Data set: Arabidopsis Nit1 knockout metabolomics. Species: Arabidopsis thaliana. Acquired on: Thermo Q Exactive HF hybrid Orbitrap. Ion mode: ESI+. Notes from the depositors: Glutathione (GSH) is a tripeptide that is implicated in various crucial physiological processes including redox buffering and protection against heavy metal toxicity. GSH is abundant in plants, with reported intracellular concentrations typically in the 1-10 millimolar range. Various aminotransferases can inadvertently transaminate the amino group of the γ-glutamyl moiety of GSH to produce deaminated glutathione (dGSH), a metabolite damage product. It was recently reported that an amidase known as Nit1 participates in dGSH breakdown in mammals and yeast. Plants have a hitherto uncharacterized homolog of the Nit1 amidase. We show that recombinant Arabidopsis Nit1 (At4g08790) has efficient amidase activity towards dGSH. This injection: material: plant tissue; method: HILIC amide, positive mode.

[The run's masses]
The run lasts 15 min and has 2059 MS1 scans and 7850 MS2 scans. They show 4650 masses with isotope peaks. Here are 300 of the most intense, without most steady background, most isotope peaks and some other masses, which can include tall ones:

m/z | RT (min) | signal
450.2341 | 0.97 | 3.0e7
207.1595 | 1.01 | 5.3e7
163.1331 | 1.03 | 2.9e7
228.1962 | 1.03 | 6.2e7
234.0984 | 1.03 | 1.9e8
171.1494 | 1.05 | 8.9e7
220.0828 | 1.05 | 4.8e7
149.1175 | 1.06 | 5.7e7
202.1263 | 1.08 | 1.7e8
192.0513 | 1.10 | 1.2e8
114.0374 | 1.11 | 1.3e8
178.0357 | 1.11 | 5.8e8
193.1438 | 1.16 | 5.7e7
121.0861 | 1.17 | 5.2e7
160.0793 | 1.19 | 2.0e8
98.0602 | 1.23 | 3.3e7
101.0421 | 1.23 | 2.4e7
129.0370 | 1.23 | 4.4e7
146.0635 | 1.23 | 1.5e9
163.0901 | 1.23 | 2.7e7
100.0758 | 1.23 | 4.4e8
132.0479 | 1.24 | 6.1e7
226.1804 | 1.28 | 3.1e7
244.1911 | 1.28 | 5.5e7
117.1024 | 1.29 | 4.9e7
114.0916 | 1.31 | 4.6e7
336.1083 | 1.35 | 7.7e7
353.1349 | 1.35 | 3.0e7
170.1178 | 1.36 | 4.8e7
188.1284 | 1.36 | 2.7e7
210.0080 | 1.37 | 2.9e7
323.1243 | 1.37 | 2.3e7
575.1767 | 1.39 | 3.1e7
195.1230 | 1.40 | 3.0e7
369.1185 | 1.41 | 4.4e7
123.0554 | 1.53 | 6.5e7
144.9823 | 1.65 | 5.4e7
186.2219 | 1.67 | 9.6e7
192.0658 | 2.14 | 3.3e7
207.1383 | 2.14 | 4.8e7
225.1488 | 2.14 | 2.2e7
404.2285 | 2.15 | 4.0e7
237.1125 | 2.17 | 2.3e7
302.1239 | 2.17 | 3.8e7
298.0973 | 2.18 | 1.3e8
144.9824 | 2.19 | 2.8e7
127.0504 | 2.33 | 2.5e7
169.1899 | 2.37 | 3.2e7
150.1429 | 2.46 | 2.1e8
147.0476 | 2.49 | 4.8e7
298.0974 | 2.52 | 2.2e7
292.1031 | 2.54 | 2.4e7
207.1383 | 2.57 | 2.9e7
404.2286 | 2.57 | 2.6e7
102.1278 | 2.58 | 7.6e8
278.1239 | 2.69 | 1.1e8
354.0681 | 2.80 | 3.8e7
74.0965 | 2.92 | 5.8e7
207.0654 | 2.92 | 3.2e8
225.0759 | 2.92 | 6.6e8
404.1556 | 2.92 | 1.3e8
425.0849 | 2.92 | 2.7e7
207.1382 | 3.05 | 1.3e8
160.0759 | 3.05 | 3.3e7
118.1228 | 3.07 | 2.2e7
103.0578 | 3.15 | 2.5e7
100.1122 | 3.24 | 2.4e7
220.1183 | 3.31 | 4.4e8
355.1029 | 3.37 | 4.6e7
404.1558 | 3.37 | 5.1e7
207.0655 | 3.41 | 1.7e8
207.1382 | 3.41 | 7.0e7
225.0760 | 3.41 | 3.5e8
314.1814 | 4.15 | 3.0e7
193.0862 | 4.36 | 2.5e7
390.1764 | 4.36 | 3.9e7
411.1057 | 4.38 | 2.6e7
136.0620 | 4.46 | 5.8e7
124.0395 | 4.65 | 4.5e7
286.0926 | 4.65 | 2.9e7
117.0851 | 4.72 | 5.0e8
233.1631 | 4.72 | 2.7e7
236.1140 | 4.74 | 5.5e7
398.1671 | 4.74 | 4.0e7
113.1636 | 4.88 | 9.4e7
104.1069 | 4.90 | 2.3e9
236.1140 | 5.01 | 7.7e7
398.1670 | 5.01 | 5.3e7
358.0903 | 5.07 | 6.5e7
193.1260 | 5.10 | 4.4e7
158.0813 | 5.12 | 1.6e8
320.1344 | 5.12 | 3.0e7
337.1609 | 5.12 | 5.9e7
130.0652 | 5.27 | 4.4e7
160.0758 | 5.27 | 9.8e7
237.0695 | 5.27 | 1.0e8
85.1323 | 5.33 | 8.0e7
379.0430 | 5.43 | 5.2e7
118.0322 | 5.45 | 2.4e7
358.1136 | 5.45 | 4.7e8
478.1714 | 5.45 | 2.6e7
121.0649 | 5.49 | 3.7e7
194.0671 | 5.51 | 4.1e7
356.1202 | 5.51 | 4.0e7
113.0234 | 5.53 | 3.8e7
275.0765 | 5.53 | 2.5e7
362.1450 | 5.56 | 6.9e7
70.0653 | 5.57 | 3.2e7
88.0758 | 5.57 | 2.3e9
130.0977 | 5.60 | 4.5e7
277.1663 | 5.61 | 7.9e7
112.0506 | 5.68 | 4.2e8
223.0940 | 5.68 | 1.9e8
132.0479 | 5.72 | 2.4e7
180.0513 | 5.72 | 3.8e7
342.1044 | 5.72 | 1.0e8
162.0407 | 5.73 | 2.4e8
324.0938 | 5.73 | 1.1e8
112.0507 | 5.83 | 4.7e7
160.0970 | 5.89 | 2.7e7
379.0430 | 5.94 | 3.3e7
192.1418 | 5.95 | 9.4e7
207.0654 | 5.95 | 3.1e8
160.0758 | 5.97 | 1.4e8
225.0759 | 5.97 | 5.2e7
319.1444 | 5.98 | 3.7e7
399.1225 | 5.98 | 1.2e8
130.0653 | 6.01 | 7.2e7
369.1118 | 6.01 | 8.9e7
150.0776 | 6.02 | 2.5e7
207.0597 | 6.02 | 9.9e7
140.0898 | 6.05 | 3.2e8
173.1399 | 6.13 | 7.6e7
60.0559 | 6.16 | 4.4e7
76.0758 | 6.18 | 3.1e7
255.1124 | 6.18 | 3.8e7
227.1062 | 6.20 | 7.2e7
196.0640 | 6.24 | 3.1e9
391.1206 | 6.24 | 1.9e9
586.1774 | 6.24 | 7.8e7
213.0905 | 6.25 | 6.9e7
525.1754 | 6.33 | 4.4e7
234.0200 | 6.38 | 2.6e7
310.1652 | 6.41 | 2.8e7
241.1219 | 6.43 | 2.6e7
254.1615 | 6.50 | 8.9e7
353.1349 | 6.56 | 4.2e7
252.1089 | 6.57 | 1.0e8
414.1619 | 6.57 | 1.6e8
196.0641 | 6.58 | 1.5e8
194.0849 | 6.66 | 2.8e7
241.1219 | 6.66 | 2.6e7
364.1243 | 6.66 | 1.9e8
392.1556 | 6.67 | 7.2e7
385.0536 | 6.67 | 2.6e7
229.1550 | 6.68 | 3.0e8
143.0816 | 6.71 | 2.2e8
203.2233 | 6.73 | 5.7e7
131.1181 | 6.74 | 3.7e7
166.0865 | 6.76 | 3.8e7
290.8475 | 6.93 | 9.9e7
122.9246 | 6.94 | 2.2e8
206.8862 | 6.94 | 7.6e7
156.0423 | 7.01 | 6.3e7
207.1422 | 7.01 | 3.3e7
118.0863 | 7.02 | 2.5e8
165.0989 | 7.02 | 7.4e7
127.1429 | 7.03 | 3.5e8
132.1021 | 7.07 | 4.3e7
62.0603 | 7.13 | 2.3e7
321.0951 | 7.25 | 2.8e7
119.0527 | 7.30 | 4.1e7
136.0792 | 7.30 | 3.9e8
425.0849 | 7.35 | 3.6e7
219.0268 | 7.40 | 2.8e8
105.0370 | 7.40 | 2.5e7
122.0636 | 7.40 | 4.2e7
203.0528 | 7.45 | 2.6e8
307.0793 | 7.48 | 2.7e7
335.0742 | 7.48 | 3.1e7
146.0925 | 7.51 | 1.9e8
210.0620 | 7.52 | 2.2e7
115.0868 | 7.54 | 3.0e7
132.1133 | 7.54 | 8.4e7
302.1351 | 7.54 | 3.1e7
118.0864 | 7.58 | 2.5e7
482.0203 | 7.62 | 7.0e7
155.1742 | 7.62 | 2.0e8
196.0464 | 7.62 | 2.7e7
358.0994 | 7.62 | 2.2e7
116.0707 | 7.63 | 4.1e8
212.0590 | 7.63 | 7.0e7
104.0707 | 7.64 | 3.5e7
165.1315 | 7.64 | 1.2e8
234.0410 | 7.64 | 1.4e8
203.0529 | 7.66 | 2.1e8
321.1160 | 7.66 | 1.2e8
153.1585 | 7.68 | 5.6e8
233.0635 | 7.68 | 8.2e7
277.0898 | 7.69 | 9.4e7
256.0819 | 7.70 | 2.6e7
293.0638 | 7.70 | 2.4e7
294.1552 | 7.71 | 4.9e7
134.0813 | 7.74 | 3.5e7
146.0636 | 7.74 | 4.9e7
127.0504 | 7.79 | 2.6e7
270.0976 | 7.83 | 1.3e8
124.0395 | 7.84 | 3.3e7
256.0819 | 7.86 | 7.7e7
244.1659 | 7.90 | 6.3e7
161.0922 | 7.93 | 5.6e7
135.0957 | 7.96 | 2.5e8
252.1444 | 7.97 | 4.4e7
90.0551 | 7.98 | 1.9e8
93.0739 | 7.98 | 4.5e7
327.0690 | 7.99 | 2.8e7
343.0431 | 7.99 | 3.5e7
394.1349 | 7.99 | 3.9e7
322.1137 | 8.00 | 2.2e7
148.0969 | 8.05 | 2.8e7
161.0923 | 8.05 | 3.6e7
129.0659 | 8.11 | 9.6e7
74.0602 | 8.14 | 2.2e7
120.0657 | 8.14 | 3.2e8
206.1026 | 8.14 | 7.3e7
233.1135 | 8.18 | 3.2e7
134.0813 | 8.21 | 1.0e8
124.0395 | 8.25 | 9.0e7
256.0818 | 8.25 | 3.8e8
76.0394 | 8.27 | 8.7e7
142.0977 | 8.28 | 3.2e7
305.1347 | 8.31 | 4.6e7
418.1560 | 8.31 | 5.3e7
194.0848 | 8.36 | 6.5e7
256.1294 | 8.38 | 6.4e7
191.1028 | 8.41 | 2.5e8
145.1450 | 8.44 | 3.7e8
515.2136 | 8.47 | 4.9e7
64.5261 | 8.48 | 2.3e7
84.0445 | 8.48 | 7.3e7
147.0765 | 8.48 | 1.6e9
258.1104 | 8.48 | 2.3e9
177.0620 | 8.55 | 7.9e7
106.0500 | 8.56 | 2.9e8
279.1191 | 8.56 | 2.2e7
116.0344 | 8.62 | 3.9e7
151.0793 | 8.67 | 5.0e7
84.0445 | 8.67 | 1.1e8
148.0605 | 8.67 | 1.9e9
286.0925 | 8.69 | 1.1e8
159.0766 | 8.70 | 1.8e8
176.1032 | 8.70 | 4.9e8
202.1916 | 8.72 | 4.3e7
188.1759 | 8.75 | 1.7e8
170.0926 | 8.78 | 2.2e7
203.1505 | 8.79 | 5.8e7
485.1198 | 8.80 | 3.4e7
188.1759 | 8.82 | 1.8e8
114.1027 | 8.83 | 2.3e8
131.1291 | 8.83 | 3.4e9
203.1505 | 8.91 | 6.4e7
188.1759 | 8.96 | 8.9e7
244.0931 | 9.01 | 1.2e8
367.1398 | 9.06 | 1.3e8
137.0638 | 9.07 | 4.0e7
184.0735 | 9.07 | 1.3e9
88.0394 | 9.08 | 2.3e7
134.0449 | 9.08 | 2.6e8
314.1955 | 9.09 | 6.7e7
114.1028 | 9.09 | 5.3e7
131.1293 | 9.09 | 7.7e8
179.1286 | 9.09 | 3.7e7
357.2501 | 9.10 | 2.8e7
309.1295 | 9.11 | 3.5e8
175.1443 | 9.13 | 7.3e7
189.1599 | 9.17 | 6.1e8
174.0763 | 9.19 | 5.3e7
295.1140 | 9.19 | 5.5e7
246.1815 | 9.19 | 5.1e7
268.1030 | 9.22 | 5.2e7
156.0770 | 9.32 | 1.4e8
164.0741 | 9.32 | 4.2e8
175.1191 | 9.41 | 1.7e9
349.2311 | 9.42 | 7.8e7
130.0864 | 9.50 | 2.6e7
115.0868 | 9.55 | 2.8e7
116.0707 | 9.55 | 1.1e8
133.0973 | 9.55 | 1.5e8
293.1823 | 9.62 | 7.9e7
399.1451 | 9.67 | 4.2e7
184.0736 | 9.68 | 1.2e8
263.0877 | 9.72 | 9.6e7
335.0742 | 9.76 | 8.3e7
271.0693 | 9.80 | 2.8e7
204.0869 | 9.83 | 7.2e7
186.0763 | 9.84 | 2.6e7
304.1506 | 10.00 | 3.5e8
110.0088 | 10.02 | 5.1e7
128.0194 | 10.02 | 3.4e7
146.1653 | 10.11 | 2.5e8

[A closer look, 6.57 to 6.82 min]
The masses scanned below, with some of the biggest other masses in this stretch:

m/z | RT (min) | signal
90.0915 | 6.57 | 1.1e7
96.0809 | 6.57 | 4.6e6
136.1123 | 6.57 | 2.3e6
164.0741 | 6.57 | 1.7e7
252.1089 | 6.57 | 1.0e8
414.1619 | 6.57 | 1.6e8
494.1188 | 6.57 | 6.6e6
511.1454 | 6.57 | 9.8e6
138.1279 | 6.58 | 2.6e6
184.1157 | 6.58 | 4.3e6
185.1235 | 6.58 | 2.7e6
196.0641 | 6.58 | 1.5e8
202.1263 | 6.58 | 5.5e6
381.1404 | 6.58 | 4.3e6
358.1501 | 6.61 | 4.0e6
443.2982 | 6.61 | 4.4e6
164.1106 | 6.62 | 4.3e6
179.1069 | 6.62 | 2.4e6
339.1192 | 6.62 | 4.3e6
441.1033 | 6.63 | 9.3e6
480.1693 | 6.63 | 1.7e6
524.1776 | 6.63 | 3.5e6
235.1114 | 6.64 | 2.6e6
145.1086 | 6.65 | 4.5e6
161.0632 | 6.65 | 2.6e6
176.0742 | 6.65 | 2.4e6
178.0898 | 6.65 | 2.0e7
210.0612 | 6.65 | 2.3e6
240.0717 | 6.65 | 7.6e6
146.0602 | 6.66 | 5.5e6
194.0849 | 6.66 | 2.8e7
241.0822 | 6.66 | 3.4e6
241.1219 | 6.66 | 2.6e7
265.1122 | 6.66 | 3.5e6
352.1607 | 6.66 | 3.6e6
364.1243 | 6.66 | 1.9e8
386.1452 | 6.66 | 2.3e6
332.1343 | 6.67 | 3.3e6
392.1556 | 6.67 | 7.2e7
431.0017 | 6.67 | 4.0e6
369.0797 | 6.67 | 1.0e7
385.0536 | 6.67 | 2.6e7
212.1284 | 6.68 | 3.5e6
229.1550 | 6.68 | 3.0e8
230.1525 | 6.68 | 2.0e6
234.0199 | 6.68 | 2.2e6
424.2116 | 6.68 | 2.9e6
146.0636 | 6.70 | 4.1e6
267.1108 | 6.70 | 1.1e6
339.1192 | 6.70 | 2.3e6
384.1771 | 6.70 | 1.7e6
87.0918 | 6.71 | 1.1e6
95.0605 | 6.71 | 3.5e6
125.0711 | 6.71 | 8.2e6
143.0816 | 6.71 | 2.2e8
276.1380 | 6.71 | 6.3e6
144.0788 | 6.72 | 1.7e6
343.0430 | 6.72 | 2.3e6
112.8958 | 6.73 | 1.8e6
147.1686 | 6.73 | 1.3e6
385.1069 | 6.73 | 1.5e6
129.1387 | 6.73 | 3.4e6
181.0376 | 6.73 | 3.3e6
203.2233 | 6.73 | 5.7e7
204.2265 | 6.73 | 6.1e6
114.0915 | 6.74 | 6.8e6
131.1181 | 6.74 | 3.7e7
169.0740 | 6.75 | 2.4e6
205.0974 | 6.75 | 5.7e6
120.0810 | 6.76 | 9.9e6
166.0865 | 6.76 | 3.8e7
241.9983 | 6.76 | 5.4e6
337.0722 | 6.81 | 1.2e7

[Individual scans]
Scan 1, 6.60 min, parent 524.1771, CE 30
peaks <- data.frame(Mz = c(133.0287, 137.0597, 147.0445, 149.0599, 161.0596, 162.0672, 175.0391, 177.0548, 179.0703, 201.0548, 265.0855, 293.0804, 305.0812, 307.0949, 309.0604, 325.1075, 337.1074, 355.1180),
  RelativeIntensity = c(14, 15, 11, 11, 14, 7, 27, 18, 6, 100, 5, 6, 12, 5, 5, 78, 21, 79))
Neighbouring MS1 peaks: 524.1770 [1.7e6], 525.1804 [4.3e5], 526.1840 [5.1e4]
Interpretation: [M+NH4]+ of C24H26O12; best candidate, uncertain: Feruloylmalate(4-O-8)Coniferyl alcohol-2, COc1cc(C(O)C(CO)Oc2ccc(C=CC(=O)OC(CC(=O)O)C(=O)O)cc2OC)ccc1O. (p = 0.61).
Fragment ions: m/z 355.1180 C20H19O6+; m/z 325.1075 C19H17O5+; m/z 309.0604 C14H13O8+; m/z 265.0855 C17H13O3+; m/z 201.0548 C12H9O3+; m/z 179.0703 C10H11O3+; m/z 177.0548 C10H9O3+; m/z 175.0391 C10H7O3+; m/z 161.0596 C10H9O2+; m/z 149.0599 C9H9O2+; m/z 147.0445 C9H7O2+; m/z 137.0597 C8H9O2+; m/z 133.0287 C8H5O2+
Chance of each structure for C24H26O12 [M+NH4]+: Feruloylmalate(4-O-8)Coniferyl alcohol-2, COc1cc(C(O)C(CO)Oc2ccc(C=CC(=O)OC(CC(=O)O)C(=O)O)cc2OC)ccc1O (0.61); none of these (0.39)

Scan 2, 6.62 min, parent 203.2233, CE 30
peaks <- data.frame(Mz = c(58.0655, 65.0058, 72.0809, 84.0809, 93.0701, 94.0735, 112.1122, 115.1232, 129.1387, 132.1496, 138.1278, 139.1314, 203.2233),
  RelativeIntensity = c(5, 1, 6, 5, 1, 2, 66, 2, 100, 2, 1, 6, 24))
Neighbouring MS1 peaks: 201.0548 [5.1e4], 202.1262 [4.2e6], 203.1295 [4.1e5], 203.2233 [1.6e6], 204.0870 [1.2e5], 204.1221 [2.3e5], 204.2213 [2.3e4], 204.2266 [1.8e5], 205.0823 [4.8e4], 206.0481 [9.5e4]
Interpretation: C10H27N4+; most likely C10H26N4 as [M+H]+. No structure assigned. (p = 0.99). Likely class: Organonitrogen compounds.
Fragment ions: m/z 203.2233 precursor; m/z 129.1387 C7H17N2+; m/z 84.0809 C5H10N+; m/z 72.0809 C4H10N+; m/z 58.0655 C3H8N+

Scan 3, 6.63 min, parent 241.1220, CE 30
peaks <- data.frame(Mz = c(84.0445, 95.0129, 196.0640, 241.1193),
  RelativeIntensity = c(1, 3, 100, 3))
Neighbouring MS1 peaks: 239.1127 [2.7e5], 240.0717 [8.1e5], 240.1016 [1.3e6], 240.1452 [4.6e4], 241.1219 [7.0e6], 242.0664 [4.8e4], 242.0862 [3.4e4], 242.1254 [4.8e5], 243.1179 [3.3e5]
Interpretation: Ion formula C8H21N2O4S+; adduct and structure open. This scan alone may not settle the call. (p = 0.92).
Fragment ions: m/z 241.1193 precursor; m/z 196.0640 C6H14NO4S+

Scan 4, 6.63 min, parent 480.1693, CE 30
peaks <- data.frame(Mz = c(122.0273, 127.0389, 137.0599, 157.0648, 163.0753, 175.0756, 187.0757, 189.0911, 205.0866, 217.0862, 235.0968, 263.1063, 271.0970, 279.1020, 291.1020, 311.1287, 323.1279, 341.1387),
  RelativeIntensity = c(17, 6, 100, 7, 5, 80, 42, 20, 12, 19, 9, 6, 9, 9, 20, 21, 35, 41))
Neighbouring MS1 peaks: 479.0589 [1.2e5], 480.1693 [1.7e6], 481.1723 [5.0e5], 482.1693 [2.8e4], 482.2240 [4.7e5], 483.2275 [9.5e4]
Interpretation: C23H30NO8S+; most likely C23H29NO8S as [M+H]+. No structure assigned. (p = 0.89).
Fragment ions: m/z 341.1387 C20H21O5+; m/z 323.1279 C20H19O4+; m/z 311.1287 C19H19O4+; m/z 279.1020 C18H15O3+; m/z 271.0970 C16H15O4+; m/z 263.1063 C18H15O2+; m/z 235.0968 C13H15O4+; m/z 217.0862 C13H13O3+; m/z 205.0866 C12H13O3+; m/z 189.0911 C12H13O2+; m/z 187.0757 C12H11O2+; m/z 175.0756 C11H11O2+; m/z 163.0753 C10H11O2+; m/z 157.0648 C11H9O+; m/z 137.0599 C8H9O2+; m/z 127.0389 C6H7O3+; m/z 122.0273 C3H8NO2S+
Chance of each structure for C23H29NO8S [M+H]+: COc1cc(C2OCC(C(SCC(N)C(=O)O)c3ccc(O)c(OC)c3)C2CO)ccc1O (in silico) (0.16); none of these (0.84)

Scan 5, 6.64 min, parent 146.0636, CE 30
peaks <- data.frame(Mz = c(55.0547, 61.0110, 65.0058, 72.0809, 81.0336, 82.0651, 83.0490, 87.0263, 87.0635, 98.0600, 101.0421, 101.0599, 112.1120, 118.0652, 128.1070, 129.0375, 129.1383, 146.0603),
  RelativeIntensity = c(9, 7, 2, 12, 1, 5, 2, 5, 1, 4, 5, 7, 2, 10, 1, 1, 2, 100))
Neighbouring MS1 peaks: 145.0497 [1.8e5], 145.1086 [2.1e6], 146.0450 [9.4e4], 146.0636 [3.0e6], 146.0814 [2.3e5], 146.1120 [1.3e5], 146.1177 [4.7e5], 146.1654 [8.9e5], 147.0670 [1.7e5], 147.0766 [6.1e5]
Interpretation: Losses from the precursor: CH3NO to 101.0421, CH4S to 98.0600. By mass alone: 98.0600 C5H8NO+, 83.0490 C5H7O+, 82.0651 C5H8N+, 72.0809 C4H10N+, 55.0547 C4H7+. No formula scored well. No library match.

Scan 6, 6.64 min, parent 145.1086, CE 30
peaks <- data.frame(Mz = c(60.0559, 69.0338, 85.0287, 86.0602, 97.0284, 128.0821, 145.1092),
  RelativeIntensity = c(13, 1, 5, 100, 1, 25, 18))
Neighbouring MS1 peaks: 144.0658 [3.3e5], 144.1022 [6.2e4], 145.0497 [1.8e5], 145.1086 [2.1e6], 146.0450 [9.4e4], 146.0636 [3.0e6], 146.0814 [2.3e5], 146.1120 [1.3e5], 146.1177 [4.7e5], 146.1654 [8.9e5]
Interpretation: [M+H]+ of C5H12N4O, probably 4-guanidinobutanamide, NC(=O)CCCN=C(N)N. (p = 0.82).
Fragment ions: m/z 145.1092 precursor; m/z 128.0821 C5H10N3O+; m/z 86.0602 C4H8NO+ from *CCCC(N)=O
Chance of each structure for C5H12N4O [M+H]+: 4-guanidinobutanamide, NC(=O)CCCN=C(N)N (0.82); none of these (0.18)

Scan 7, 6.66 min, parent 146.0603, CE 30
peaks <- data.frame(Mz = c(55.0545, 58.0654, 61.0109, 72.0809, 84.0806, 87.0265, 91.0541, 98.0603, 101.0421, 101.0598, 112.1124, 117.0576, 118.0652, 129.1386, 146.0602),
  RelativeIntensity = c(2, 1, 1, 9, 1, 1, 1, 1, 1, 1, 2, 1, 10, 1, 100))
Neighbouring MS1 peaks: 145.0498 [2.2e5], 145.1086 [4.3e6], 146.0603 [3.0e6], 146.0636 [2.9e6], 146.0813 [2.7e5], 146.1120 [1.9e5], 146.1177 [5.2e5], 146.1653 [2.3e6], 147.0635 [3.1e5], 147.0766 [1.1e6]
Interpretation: Best ion formula, uncertain: C9H8NO+. The spectrum may be mixed.

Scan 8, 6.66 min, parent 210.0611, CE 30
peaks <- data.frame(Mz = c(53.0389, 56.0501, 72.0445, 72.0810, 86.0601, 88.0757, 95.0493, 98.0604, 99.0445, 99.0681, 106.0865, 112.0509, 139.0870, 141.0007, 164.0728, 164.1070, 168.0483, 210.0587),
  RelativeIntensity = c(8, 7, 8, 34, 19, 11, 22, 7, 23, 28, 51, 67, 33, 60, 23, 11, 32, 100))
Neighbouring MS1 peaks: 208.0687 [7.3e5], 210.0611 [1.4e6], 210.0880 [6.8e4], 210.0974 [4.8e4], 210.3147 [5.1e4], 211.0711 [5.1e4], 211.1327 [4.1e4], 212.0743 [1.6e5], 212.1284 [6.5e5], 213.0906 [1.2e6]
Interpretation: By mass alone: 139.0870 C7H11N2O+, 112.0509 C4H6N3O+, 106.0865 C4H12NO2+, 72.0445 C3H6NO+. No formula scored well. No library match.

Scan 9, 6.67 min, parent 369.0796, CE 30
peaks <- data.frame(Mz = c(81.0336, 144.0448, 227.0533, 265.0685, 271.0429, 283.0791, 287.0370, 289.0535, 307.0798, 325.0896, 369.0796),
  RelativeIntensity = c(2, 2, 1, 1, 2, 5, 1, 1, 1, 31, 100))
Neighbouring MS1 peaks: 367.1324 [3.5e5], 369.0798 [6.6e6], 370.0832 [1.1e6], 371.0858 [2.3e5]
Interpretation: C14H18NaO10+; most likely C14H18O10 as [M+Na]+. No structure assigned. (p = 0.83). Likely class: Organooxygen compounds.
Fragment ions: m/z 369.0796 precursor; m/z 325.0896 C13H18NaO8+; m/z 283.0791 C11H16NaO7+; m/z 271.0429 C9H12NaO8+; m/z 227.0533 C8H12NaO6+; m/z 81.0336 C5H5O+
Chance of each structure for C14H18O10 [M+Na]+: O=C(O)CC(=O)OCC1OC(OCc2ccco2)C(O)C(O)C1O (in silico) (0.17); none of these (0.83)

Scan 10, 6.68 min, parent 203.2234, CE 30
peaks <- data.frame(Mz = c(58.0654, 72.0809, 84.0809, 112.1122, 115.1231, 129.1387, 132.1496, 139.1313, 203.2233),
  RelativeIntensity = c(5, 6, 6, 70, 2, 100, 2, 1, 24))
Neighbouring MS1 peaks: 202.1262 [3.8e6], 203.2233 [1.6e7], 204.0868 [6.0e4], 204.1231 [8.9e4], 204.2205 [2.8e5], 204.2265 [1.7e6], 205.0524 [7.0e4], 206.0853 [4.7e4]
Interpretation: C10H27N4+; most likely C10H26N4 as [M+H]+. No structure assigned. (p = 1.00). Likely class: Organonitrogen compounds.
Fragment ions: m/z 203.2233 precursor; m/z 129.1387 C7H17N2+; m/z 84.0809 C5H10N+; m/z 72.0809 C4H10N+; m/z 58.0654 C3H8N+

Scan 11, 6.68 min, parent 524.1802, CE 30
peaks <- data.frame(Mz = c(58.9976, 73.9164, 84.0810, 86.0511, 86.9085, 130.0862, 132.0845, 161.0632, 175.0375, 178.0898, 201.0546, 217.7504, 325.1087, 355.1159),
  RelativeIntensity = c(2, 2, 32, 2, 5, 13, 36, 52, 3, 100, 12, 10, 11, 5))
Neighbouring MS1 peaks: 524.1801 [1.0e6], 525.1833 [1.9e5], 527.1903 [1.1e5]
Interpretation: By mass alone: 130.0862 C6H12NO2+, 84.0810 C5H10N+. No formula scored well. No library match.

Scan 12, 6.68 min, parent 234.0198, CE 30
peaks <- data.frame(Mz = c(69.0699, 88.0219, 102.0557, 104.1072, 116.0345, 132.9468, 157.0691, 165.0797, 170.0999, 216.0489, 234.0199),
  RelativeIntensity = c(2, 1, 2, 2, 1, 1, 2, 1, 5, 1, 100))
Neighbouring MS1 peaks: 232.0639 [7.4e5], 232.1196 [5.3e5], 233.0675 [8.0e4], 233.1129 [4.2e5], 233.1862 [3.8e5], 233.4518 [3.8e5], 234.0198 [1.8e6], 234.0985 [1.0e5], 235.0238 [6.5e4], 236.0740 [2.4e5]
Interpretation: Ion formula C6H13KNO4S+; adduct and structure open. This ion alone may not settle the call.

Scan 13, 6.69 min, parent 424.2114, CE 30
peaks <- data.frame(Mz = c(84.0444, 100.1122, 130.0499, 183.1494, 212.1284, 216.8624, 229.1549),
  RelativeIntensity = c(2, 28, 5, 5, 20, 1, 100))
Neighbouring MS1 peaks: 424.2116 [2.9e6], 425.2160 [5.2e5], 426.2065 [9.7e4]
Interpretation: By mass alone: 130.0499 C5H8NO3+, 100.1122 C6H14N+. Candidate ion formulas, none certain: C17H34N3O7S+, score 0.19. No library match.

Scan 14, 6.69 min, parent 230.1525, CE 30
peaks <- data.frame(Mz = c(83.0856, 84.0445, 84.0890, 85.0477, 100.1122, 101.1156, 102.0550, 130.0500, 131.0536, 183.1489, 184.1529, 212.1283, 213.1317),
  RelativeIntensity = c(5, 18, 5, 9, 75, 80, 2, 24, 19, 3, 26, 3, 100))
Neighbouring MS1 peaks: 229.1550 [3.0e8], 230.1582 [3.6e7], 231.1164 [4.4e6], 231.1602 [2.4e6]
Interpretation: By mass alone: 100.1122 C6H14N+, 84.0445 C4H6NO+. No formula scored well. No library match. The spectrum may be mixed.

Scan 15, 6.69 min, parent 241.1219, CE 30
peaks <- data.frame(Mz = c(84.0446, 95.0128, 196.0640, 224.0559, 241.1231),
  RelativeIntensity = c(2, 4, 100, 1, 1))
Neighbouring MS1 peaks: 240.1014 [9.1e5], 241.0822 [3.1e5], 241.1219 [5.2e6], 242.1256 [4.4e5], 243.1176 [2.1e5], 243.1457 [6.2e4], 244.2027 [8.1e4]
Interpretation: Ion formula C8H21N2O4S+; adduct and structure open. This scan alone may not settle the call. (p = 0.92).
Fragment ions: m/z 241.1231 precursor; m/z 196.0640 C6H14NO4S+; m/z 95.0128 C5H3O2+

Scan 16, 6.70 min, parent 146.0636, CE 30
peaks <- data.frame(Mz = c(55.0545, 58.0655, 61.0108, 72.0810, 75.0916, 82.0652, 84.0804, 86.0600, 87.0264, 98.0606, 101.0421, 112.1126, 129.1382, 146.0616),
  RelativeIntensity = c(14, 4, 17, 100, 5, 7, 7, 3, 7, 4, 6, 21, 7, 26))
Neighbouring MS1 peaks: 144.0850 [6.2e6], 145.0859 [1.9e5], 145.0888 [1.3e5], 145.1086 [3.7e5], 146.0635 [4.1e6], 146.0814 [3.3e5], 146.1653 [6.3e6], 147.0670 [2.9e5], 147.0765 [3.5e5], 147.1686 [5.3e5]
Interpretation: C6H12NOS+; most likely C6H11NOS as [M+H]+. No structure assigned. (p = 0.88) The spectrum may be mixed.
Fragment ions: m/z 101.0421 C5H9S+; m/z 87.0264 C4H7S+; m/z 84.0804 C5H10N+; m/z 82.0652 C5H8N+; m/z 72.0810 C4H10N+; m/z 61.0108 C2H5S+; m/z 58.0655 C3H8N+; m/z 55.0545 C4H7+
Chance of each structure for C6H11NOS [M+H]+: 2-propan-2-yl-1,3-thiazolidin-4-one, CC(C)C1NC(=O)CS1 (0.07); 6,6-dimethylthiomorpholin-3-one, CC1(C)CNC(=O)CS1 (0.05); 2-propyl-1,3-thiazolidin-4-one, CCCC1NC(=O)CS1 (0.04); none of these (0.84)

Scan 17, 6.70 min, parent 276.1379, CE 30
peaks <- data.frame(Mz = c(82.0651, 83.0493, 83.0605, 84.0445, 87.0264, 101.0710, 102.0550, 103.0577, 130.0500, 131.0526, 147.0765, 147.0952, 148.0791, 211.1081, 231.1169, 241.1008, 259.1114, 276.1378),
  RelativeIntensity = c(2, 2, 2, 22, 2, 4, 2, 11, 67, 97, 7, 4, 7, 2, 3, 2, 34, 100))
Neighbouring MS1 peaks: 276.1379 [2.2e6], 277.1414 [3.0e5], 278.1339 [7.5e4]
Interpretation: Best ion formula, uncertain: C11H22N3O3S+. (p = 0.68).
Fragment ions: m/z 276.1378 precursor; m/z 259.1114 C11H19N2O3S+; m/z 148.0791 C6H14NOS+; m/z 147.0952 C6H15N2S+; m/z 147.0765 C5H11N2O3+; m/z 131.0526 C6H11OS+; m/z 130.0500 C5H8NO3+; m/z 103.0577 C5H11S+; m/z 101.0710 C4H9N2O+; m/z 84.0445 C4H6NO+

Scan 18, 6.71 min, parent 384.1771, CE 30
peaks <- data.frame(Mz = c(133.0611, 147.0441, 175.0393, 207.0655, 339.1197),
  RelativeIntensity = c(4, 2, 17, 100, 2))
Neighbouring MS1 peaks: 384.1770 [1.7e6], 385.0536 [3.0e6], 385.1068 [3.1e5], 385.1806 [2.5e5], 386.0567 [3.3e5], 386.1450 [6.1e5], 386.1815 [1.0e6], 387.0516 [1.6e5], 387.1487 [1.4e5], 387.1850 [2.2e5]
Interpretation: Best ion formula, uncertain: C17H26N3O7+. (p = 0.83).
Fragment ions: m/z 207.0655 C11H11O4+; m/z 175.0393 C10H7O3+; m/z 133.0611 C4H9N2O3+

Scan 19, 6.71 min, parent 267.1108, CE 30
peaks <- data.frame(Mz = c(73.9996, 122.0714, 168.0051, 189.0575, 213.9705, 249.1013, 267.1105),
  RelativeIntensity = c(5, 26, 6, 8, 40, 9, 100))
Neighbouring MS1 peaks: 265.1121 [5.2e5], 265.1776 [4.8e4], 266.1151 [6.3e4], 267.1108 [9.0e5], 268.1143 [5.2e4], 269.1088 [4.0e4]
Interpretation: Ion formula C11H20KN2O3+; adduct and structure open. This ion alone may not settle the call.

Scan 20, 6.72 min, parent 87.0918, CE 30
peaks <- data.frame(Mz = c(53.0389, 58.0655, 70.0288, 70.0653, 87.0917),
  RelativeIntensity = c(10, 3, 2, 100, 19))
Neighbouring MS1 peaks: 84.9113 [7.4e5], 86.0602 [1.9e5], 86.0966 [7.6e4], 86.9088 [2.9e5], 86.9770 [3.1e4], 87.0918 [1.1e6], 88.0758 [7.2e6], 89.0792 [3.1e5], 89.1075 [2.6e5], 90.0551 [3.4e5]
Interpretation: Best ion formula, uncertain: C4H11N2+. This spectrum alone may not be enough to confirm it. (p = 0.76).
Fragment ions: m/z 87.0917 precursor; m/z 70.0653 C4H8N+
Chance of each structure for C4H10N2 [M+H]+: 2-methylprop-1-ene-1,1-diamine, CC(C)=C(N)N (0.08); 1-imino-2-methylpropan-2-amine, CC(C)(N)C=N (0.03); but-3-ene-1,1-diamine, C=CCC(N)N (0.03); 2-(methylideneamino)propan-2-amine, C=NC(C)(C)N (0.03); none of these (0.83)

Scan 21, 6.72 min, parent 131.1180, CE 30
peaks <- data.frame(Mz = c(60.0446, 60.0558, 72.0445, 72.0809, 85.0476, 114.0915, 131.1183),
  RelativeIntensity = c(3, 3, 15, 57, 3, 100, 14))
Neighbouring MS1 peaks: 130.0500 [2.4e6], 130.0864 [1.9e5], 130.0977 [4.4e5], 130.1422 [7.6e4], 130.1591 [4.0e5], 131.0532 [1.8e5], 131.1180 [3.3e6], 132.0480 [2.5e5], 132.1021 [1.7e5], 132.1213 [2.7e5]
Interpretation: Best structure, with high confidence: N-acetylputrescine, CC(=O)NCCCCN (C6H14N2O, [M+H]+). (p = 1.00). Likely class: Carboximidic acids and derivatives.
Fragment ions: m/z 131.1183 precursor; m/z 114.0915 C6H12NO+; m/z 72.0809 C4H10N+ from *CCCCN; m/z 72.0445 C3H6NO+
Chance of each structure for C6H14N2O [M+H]+: N-acetylputrescine, CC(=O)NCCCCN (1.00); none of these (0.00)

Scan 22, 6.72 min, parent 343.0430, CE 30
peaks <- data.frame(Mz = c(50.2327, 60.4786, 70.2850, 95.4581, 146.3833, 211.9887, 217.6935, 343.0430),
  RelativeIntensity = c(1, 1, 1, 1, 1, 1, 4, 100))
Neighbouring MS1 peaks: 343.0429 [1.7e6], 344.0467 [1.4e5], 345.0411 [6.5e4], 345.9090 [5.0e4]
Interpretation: Best ion formula, uncertain: C12H16KO9+. This ion alone may not settle the call.

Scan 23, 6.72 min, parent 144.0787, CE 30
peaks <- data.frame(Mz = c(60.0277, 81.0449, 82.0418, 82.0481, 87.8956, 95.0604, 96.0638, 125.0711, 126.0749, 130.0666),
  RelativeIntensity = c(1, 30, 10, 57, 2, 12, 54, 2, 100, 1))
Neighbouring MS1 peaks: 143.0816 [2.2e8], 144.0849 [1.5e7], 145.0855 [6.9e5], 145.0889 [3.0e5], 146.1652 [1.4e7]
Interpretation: By mass alone: 95.0604 C5H7N2+, 81.0449 C4H5N2+. No formula scored well. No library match. The spectrum may be mixed.

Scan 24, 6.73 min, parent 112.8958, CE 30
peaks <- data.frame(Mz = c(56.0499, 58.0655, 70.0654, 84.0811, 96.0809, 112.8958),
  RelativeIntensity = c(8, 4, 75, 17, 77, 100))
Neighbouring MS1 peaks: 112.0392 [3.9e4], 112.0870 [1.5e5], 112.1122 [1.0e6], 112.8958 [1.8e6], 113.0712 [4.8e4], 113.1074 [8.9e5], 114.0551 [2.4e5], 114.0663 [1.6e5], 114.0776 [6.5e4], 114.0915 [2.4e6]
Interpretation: No formula scored well. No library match.

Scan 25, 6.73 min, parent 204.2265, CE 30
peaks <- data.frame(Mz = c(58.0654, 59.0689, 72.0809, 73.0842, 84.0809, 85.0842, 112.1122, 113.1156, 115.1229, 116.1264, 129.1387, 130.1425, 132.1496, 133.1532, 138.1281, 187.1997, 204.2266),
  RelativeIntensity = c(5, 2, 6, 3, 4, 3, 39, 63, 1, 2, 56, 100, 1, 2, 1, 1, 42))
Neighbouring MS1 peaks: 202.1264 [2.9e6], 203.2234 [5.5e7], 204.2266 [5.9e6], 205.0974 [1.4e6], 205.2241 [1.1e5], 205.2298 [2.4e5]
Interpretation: Ion formula C10H27N4+; adduct and structure open. The selected precursor is its M+1 isotope peak.

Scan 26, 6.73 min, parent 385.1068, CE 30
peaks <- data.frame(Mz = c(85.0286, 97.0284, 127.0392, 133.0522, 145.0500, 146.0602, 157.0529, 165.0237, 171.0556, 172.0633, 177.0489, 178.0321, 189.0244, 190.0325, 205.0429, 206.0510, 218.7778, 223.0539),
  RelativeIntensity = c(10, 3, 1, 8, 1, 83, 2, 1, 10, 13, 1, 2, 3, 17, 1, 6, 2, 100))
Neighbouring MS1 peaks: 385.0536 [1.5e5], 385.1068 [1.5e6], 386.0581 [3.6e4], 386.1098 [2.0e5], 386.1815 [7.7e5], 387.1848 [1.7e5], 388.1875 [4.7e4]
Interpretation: [M+H]+ of C16H20N2O7S; a weak lead is OCC1OC(SC(Cc2c[nH]c3cccc(O)c23)=NO)C(O)C(O)C1O or something close to it. (p = 0.52). Likely class: Organooxygen compounds.
Fragment ions: m/z 223.0539 C10H11N2O2S+; m/z 190.0325 C10H8NOS+; m/z 172.0633 C10H8N2O+•; m/z 171.0556 C10H7N2O+; m/z 146.0602 C9H8NO+; m/z 85.0286 C4H5O2+
Chance of each structure for C16H20N2O7S [M+H]+: OCC1OC(SC(Cc2c[nH]c3cccc(O)c23)=NO)C(O)C(O)C1O (0.41); OCC1OC(SC(Cc2c[nH]c3ccc(O)cc23)=NO)C(O)C(O)C1O (in silico) (0.06); none of these (0.53)

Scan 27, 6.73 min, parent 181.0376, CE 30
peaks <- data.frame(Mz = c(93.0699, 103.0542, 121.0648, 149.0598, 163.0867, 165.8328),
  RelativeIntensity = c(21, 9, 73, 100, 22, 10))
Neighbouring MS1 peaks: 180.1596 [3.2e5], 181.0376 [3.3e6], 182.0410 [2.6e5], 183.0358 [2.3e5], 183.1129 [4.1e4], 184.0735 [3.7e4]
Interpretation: Ion formula C6H10KN2O2+; adduct and structure open. This ion alone may not settle the call. Much of the strong signal is not assigned to this ion.

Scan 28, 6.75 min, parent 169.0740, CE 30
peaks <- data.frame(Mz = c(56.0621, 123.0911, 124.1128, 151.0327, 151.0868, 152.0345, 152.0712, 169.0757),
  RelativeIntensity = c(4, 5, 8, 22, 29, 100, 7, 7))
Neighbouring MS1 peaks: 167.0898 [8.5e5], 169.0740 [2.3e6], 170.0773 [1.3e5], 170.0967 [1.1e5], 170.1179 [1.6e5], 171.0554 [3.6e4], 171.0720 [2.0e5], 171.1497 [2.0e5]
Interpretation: Appears at about the same time as scan 21, and the two masses fit one molecule, C6H14N2O, as [M+H]+ there and [M+K]+ here. The ion is then C6H14KN2O+.

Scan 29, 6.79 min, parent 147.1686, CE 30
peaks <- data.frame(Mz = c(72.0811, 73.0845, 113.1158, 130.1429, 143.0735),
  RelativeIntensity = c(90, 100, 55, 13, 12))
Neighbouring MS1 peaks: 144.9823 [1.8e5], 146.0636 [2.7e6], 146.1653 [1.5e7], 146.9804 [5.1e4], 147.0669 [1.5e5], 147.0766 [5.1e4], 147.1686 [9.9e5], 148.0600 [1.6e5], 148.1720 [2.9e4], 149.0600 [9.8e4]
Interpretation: Ion formula C7H20N3+; adduct and structure open. The selected precursor is its M+1 isotope peak.

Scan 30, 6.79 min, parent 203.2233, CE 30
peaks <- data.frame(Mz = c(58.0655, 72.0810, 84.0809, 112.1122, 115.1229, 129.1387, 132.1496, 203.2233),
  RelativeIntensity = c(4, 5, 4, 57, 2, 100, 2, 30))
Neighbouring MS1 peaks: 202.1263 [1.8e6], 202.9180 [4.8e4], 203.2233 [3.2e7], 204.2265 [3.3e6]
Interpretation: C10H27N4+; most likely C10H26N4 as [M+H]+. No structure assigned. (p = 0.99). Likely class: Organonitrogen compounds.
Fragment ions: m/z 203.2233 precursor; m/z 129.1387 C7H17N2+; m/z 84.0809 C5H10N+; m/z 72.0810 C4H10N+

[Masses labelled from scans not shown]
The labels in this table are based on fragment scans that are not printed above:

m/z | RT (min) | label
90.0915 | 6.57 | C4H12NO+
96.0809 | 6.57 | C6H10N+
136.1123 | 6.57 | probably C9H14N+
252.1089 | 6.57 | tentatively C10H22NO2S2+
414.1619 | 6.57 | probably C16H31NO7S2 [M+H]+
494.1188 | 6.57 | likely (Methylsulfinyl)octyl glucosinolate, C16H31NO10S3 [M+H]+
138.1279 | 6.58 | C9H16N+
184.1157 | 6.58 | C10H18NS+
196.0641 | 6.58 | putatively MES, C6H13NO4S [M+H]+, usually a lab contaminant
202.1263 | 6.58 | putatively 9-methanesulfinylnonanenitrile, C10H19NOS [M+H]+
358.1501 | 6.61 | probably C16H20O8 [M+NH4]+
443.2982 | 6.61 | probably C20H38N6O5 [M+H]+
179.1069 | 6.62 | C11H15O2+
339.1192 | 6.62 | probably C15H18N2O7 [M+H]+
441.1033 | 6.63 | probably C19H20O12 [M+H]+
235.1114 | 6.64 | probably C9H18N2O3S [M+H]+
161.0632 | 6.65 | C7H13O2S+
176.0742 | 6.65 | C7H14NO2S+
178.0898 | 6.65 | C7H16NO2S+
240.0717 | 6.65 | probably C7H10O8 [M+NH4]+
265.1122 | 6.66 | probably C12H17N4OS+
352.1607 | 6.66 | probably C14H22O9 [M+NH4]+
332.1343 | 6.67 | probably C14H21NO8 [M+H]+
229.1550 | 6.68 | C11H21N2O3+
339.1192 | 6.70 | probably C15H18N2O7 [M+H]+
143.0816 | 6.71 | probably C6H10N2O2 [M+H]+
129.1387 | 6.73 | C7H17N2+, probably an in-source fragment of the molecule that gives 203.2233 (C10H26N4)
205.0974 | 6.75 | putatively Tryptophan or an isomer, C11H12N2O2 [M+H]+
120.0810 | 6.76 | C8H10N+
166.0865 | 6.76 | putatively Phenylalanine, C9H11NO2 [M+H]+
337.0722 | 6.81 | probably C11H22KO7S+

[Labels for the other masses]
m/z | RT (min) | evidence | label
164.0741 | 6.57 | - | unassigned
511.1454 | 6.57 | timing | probably [M+NH4]+ of the molecule that gives 494.1188 (likely (Methylsulfinyl)octyl glucosinolate)
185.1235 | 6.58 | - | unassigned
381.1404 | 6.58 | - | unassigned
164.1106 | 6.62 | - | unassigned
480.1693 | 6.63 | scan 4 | probably C23H29NO8S [M+H]+
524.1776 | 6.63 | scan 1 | tentatively Feruloylmalate(4-O-8)Coniferyl alcohol-2, C24H26O12 [M+NH4]+
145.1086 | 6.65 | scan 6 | likely 4-guanidinobutanamide, C5H12N4O [M+H]+
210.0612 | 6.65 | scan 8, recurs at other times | unassigned (perhaps background, or a peak's tail)
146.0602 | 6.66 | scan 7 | tentatively C9H8NO+ (the spectrum may be mixed)
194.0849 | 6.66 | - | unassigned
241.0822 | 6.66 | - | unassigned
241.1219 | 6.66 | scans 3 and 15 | probably C8H21N2O4S+
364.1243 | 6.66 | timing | probably [M+NH4]+ of the molecule that gives 369.0797 (C14H18O10)
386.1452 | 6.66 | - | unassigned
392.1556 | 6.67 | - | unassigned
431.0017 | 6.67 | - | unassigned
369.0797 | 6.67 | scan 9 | probably C14H18O10 [M+Na]+
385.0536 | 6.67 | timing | probably [M+K]+ of the molecule that gives 369.0797 (C14H18O10)
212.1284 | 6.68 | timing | probably [M+H-NH3]+ of the molecule that gives 229.1550 (C11H20N2O3)
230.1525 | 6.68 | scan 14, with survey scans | probably an isotope peak of 229.1550
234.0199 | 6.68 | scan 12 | probably C6H13KNO4S+
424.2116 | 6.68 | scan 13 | unassigned
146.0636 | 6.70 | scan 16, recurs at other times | probably C6H11NOS [M+H]+ (the spectrum may be mixed) (perhaps background, or a peak's tail)
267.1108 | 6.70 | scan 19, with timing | probably [M+K]+ of the molecule that gives 229.1550 (C11H20N2O3)
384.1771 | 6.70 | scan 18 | tentatively C17H26N3O7+
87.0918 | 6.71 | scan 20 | tentatively C4H11N2+
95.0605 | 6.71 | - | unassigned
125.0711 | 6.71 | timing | probably [M+H-H2O]+ of the molecule that gives 143.0816 (C6H10N2O2)
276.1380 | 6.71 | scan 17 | tentatively C11H22N3O3S+
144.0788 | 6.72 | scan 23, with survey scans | probably an isotope peak of 143.0816
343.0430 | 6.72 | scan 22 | tentatively C12H16KO9+
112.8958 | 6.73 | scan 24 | unassigned
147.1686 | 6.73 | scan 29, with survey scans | probably an isotope peak of 146.1653
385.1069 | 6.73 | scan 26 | tentatively OCC1OC(SC(Cc2c[nH]c3cccc(O)c23)=NO)C(O)C(O)C1O or an isomer, C16H20N2O7S [M+H]+
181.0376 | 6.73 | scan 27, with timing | probably [M+K]+ of the molecule that gives 143.0816 (C6H10N2O2)
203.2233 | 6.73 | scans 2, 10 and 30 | probably C10H26N4 [M+H]+
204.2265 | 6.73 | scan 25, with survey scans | probably an isotope peak of 203.2233
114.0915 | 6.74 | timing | probably [M+H-NH3]+ of the molecule that gives 131.1181 (N-acetylputrescine)
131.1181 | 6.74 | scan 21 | N-acetylputrescine, C6H14N2O [M+H]+
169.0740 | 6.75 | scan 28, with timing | probably [M+K]+ of the molecule that gives 131.1181 (N-acetylputrescine)
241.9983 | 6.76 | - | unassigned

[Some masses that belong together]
- At 6.57 min, 2 masses probably come from one molecule, likely (Methylsulfinyl)octyl glucosinolate (C16H31NO10S3): 494.1188 [M+H]+ and 511.1454 [M+NH4]+.
- At 6.67 min, 3 masses probably come from one molecule, C14H18O10: 369.0797 [M+Na]+, 364.1243 [M+NH4]+ and 385.0536 [M+K]+.
- At 6.68 min, 3 masses probably come from one molecule, C11H20N2O3: 229.1550 [M+H]+, 267.1108 [M+K]+ and 212.1284 [M+H-NH3]+.
- At 6.71 min, 3 masses probably come from one molecule, C6H10N2O2: 143.0816 [M+H]+, 181.0376 [M+K]+ and 125.0711 [M+H-H2O]+.
- At 6.73 min, 2 masses probably come from one molecule, C10H26N4: 203.2233 [M+H]+ and 129.1387 fragment.
- At 6.74 min, 3 masses probably come from one molecule, N-acetylputrescine (C6H14N2O): 131.1181 [M+H]+, 169.0740 [M+K]+ and 114.0915 [M+H-NH3]+.